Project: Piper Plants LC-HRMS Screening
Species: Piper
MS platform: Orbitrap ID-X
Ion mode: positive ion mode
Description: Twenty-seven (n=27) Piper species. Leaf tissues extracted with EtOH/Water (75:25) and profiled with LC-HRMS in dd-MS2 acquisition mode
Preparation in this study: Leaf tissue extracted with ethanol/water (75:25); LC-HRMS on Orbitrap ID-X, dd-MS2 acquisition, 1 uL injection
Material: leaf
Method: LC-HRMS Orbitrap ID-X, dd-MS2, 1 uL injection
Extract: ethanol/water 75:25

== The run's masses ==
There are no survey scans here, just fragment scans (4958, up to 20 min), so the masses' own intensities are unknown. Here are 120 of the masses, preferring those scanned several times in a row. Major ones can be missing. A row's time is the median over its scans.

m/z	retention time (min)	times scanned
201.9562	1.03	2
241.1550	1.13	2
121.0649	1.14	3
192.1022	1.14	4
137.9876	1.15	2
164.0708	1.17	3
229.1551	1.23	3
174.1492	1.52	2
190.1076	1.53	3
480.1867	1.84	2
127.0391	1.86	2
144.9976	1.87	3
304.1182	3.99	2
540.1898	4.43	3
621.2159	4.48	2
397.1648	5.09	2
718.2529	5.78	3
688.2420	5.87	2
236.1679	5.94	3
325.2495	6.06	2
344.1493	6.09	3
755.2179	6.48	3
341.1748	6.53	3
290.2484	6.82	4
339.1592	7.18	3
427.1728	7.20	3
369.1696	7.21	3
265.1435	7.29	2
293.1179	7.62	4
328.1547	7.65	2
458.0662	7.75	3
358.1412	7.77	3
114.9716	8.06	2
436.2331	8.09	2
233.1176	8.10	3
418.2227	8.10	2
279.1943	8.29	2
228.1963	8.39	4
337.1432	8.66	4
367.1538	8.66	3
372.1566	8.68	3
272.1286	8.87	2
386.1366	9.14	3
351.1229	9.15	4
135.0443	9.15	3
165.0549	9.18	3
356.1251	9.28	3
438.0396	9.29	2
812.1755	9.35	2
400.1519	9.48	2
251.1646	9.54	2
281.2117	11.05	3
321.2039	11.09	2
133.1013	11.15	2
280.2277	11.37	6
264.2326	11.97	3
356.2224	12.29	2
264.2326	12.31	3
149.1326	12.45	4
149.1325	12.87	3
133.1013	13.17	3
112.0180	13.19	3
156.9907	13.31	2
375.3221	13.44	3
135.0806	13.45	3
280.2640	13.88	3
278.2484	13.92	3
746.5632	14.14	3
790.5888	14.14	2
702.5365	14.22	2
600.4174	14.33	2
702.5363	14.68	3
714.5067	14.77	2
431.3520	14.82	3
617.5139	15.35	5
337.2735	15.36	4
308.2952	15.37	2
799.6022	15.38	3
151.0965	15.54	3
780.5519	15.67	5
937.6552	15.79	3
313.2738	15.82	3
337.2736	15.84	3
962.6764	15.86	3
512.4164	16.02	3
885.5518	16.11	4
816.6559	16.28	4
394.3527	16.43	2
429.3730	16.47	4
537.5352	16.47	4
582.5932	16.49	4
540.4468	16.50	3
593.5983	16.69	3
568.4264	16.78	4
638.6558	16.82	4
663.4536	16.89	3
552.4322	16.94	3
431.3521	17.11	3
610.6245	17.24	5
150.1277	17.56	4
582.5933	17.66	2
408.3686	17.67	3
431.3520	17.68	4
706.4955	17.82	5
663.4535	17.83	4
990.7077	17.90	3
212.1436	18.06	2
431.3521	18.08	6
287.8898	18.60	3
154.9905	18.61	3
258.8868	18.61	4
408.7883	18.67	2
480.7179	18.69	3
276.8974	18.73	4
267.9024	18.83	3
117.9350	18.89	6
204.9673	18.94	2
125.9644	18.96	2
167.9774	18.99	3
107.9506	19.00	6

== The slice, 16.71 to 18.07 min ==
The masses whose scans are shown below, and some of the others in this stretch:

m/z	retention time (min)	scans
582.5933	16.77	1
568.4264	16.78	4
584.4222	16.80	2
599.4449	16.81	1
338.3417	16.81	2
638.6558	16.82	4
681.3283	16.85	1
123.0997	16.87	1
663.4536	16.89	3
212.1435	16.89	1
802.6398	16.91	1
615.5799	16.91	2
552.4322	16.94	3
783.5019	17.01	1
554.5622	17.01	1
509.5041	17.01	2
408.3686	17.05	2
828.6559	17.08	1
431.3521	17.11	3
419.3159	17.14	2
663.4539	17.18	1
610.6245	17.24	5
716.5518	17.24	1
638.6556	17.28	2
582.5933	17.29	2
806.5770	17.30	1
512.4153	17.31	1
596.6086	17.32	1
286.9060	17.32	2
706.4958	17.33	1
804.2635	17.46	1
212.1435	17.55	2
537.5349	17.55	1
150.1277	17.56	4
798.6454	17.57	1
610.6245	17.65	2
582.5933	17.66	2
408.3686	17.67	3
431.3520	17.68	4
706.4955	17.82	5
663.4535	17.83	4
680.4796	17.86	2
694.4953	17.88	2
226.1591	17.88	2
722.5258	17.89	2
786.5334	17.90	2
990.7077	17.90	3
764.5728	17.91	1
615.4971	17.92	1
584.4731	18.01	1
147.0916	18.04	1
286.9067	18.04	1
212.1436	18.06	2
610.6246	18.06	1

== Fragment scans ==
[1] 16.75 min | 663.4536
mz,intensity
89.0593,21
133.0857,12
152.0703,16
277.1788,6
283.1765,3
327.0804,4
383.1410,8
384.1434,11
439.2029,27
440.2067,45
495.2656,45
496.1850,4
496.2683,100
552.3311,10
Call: [M+H]+ of C42H63O4P; best candidate, uncertain: Tris(2,4-di-tert-butylphenyl)phosphate, CC(C)(C)c1ccc(OP(=O)(Oc2ccc(C(C)(C)C)cc2C(C)(C)C)Oc2ccc(C(C)(C)C)cc2C(C)(C)C)c(C(C)(C)C)c1.

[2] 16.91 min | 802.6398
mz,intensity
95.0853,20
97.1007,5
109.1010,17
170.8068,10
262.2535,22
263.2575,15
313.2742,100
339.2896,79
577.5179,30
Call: Low-mass fragments fit 109.1010 C8H13+, 97.1007 C7H13+, 95.0853 C7H11+.

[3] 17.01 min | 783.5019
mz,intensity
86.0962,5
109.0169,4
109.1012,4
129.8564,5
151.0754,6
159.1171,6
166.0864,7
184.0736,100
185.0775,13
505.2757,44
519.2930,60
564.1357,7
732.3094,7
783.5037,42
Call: Low-mass fragments fit 166.0864 C9H12NO2+, 159.1171 C12H15+, 151.0754 C9H11O2+, 86.0962 C5H12N+.

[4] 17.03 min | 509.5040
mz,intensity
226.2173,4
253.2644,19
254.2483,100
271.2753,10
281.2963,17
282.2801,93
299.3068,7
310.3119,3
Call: C32H65N2O2+; most likely C32H64N2O2 as [M+H]+. No structure assigned.

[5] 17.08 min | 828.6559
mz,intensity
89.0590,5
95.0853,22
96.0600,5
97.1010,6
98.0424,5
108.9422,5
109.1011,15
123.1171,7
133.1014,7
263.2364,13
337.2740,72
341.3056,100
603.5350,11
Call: Low-mass fragments fit 133.1014 C10H13+, 123.1171 C9H15+, 109.1011 C8H13+, 97.1010 C7H13+, 95.0853 C7H11+.

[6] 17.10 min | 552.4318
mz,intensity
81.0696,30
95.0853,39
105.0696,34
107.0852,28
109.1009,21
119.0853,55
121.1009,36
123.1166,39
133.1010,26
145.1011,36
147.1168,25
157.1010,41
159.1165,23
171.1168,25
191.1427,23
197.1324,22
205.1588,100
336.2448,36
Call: Low-mass fragments fit 171.1168 C13H15+, 159.1165 C12H15+, 157.1010 C12H13+, 147.1168 C11H15+, 145.1011 C11H13+, 133.1010 C10H13+, 123.1166 C9H15+, 121.1009 C9H13+, 119.0853 C9H11+, 109.1009 C8H13+, 107.0852 C8H11+, 105.0696 C8H9+, 95.0853 C7H11+, 81.0696 C6H9+.

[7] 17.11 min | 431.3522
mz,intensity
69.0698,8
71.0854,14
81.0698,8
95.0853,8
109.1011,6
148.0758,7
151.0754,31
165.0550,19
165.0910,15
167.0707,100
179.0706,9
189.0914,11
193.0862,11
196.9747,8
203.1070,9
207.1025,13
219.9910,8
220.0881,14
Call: Best ion formula, uncertain: C28H47O3+. This scan alone may not settle the call.
Assigned peaks: 203.1070 C13H15O2+; 193.0862 C11H13O3+; 189.0914 C12H13O2+; 179.0706 C10H11O3+; 167.0707 C9H11O3+; 165.0910 C10H13O2+; 165.0550 C9H9O3+; 151.0754 C9H11O2+; 109.1011 C8H13+; 95.0853 C7H11+; 81.0698 C6H9+; 71.0854 C5H11+; 69.0698 C5H9+

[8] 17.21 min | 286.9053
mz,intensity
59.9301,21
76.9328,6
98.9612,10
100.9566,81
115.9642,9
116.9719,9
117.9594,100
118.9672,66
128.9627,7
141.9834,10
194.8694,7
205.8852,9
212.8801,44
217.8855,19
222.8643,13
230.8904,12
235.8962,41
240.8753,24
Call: Likely inorganic or metal-containing ion.

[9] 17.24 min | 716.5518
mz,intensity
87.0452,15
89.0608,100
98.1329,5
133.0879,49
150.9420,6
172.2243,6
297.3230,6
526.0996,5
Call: Best ion formula, uncertain: C36H78NO12+. This scan alone may not settle the call.

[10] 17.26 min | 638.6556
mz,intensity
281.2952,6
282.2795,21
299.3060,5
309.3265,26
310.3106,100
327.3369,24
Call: Tentative formulas, best first: C40H84N3O2+, score 0.22.

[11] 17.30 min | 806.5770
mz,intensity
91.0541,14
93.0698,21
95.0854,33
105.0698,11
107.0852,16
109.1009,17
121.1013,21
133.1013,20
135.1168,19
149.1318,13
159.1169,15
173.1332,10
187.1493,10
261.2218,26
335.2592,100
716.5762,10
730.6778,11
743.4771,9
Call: Low-mass fragments fit 159.1169 C12H15+, 149.1318 C11H17+, 135.1168 C10H15+, 133.1013 C10H13+, 121.1013 C9H13+, 109.1009 C8H13+, 107.0852 C8H11+, 105.0698 C8H9+, 95.0854 C7H11+, 93.0698 C7H9+, 91.0541 C7H7+.

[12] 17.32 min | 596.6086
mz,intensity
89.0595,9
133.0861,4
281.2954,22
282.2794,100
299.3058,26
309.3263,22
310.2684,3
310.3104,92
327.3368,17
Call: Best ion formula, uncertain: C37H78N3O2+.
Assigned peaks: 327.3368 C20H43N2O+; 310.3104 C20H40NO+; 309.3263 C20H41N2+; 299.3058 C18H39N2O+; 282.2794 C18H36NO+; 281.2954 C18H37N2+
Candidates for C37H74N2O2 [M+NH4]+, with the chance of each: N-[2-(heptadecanoylamino)ethyl]octadecanamide, CCCCCCCCCCCCCCCCCC(=O)NCCNC(=O)CCCCCCCCCCCCCCCC (50%); other (50%)

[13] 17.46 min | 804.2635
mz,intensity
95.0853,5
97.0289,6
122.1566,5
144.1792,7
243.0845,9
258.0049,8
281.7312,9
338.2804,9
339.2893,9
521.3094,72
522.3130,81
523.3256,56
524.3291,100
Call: Low-mass fragments fit 97.0289 C5H5O2+, 95.0853 C7H11+.

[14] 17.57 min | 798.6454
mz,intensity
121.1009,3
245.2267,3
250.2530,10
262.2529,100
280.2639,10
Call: A weak lead: HexCer 40:2;O3, C46H87NO9, [M+H]+.
Assigned peaks: 280.2639 C18H34NO+; 262.2529 C18H32N+; 250.2530 C17H32N+

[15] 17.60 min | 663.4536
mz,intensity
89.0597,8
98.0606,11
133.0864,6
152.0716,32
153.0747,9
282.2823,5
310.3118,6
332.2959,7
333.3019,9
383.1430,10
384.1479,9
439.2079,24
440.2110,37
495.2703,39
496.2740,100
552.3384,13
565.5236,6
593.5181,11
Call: [M+H]+ of C42H63O4P; best candidate, uncertain: Tris(2,4-di-tert-butylphenyl)phosphate, CC(C)(C)c1ccc(OP(=O)(Oc2ccc(C(C)(C)C)cc2C(C)(C)C)Oc2ccc(C(C)(C)C)cc2C(C)(C)C)c(C(C)(C)C)c1.
Assigned peaks: 496.2740 C30H41O4P+•; 440.2110 C26H33O4P+•
Candidates for C42H63O4P [M+H]+, with the chance of each: Tris(2,4-di-tert-butylphenyl)phosphate, CC(C)(C)c1ccc(OP(=O)(Oc2ccc(C(C)(C)C)cc2C(C)(C)C)Oc2ccc(C(C)(C)C)cc2C(C)(C)C)c(C(C)(C)C)c1 (62%); tris(3,5-ditert-butylphenyl) phosphate, CC(C)(C)c1cc(OP(=O)(Oc2cc(C(C)(C)C)cc(C(C)(C)C)c2)Oc2cc(C(C)(C)C)cc(C(C)(C)C)c2)cc(C(C)(C)C)c1 (4%); other (34%)

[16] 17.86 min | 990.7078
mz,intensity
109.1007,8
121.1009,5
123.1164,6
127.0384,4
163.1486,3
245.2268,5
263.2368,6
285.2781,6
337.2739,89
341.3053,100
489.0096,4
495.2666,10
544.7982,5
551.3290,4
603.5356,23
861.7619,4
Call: Low-mass fragments fit 123.1164 C9H15+, 109.1007 C8H13+.

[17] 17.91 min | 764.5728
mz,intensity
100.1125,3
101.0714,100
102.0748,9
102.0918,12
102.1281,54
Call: Low-mass fragments fit 102.1281 C6H16N+, 102.0918 C5H12NO+, 101.0714 C4H9N2O+.

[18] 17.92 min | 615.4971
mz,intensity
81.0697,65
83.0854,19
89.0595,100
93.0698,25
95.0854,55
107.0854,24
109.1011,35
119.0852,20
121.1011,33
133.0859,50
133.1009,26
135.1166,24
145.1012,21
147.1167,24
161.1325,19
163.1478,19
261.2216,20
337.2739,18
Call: C39H67O5+; most likely C39H66O5 as [M+H]+. No structure assigned. This scan alone may not settle the call.
Assigned peaks: 337.2739 C21H37O3+; 261.2216 C18H29O+; 163.1478 C12H19+; 161.1325 C12H17+; 147.1167 C11H15+; 145.1012 C11H13+; 135.1166 C10H15+; 133.1009 C10H13+; 121.1011 C9H13+; 119.0852 C9H11+; 109.1011 C8H13+; 107.0854 C8H11+; 95.0854 C7H11+; 93.0698 C7H9+; 83.0854 C6H11+; 81.0697 C6H9+

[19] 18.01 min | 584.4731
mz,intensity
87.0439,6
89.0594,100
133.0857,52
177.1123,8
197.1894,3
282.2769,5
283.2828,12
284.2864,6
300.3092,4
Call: [M+NH4]+ of C30H62O9; a weak lead is CCCCCCCCCCCCCCOCCOCCOCCOCCOCCOCCOCCOCCO or something close to it. Class: Organooxygen compounds.
Assigned peaks: 177.1123 C8H17O4+; 133.0857 C6H13O3+; 89.0594 C4H9O2+; 87.0439 C4H7O2+

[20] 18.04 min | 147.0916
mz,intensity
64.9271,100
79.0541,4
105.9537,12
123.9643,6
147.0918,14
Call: Best ion formula, uncertain: C9H11N2+. The call may need more than this one scan. Much of the strong signal is not assigned to this ion.

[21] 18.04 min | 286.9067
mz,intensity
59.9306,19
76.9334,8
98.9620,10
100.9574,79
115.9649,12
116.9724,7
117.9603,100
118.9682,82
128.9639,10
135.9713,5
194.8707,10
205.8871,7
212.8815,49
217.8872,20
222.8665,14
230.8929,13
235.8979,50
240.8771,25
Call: Likely inorganic or metal-containing ion.

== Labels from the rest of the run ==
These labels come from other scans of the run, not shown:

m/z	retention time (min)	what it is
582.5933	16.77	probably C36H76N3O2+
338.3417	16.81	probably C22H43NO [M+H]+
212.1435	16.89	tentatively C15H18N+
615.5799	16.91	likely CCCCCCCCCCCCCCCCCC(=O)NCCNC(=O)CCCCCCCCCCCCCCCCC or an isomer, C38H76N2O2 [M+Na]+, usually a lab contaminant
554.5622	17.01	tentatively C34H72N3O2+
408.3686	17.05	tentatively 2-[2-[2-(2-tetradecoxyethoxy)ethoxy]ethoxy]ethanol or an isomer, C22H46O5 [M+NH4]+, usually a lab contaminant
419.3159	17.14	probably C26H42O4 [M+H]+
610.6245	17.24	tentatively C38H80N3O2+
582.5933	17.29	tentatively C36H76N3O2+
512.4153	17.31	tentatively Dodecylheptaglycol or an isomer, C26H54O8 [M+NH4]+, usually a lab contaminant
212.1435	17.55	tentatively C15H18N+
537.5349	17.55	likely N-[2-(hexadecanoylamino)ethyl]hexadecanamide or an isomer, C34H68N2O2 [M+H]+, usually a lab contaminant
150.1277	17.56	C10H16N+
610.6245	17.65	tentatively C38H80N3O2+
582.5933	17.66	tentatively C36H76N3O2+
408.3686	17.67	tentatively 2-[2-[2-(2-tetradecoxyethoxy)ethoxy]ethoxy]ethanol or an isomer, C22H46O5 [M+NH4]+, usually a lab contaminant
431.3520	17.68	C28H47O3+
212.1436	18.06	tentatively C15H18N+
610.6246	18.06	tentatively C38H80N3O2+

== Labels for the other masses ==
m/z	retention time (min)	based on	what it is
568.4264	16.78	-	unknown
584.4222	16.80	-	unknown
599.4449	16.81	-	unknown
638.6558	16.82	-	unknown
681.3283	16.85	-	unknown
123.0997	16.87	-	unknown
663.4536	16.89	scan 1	tentatively Tris(2,4-di-tert-butylphenyl)phosphate, C42H63O4P [M+H]+, usually a lab contaminant
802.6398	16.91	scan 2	unknown
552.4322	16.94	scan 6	unknown
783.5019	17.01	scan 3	unknown
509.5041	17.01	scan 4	probably C32H64N2O2 [M+H]+
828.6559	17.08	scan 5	unknown
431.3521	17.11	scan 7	tentatively C28H47O3+
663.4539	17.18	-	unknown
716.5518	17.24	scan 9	tentatively C36H78NO12+
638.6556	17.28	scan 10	unknown
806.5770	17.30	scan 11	unknown
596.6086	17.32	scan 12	tentatively C37H78N3O2+
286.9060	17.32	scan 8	probably an inorganic or metal-containing ion
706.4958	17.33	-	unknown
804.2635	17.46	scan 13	unknown
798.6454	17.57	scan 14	tentatively HexCer 40:2;O3, C46H87NO9 [M+H]+
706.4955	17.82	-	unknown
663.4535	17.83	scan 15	tentatively Tris(2,4-di-tert-butylphenyl)phosphate, C42H63O4P [M+H]+, usually a lab contaminant
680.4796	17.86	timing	probably [M+NH4]+ of the molecule that gives 663.4535 (tentatively Tris(2,4-di-tert-butylphenyl)phosphate), usually a lab contaminant
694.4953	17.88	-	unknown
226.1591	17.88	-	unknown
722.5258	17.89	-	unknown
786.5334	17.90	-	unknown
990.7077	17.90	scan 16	unknown
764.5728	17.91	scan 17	unknown
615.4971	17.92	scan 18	probably C39H66O5 [M+H]+
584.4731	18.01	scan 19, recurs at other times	tentatively CCCCCCCCCCCCCCOCCOCCOCCOCCOCCOCCOCCOCCO or an isomer, C30H62O9 [M+NH4]+, usually a lab contaminant (perhaps background, or a peak's tail)
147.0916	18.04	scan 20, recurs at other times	tentatively C9H11N2+ (the spectrum may be mixed) (perhaps background, or a peak's tail)
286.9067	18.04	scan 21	probably an inorganic or metal-containing ion

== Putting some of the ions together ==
- At 17.83 min, 2 masses probably come from one molecule, tentatively Tris(2,4-di-tert-butylphenyl)phosphate (C42H63O4P), usually a lab contaminant: 663.4535 [M+H]+ and 680.4796 [M+NH4]+.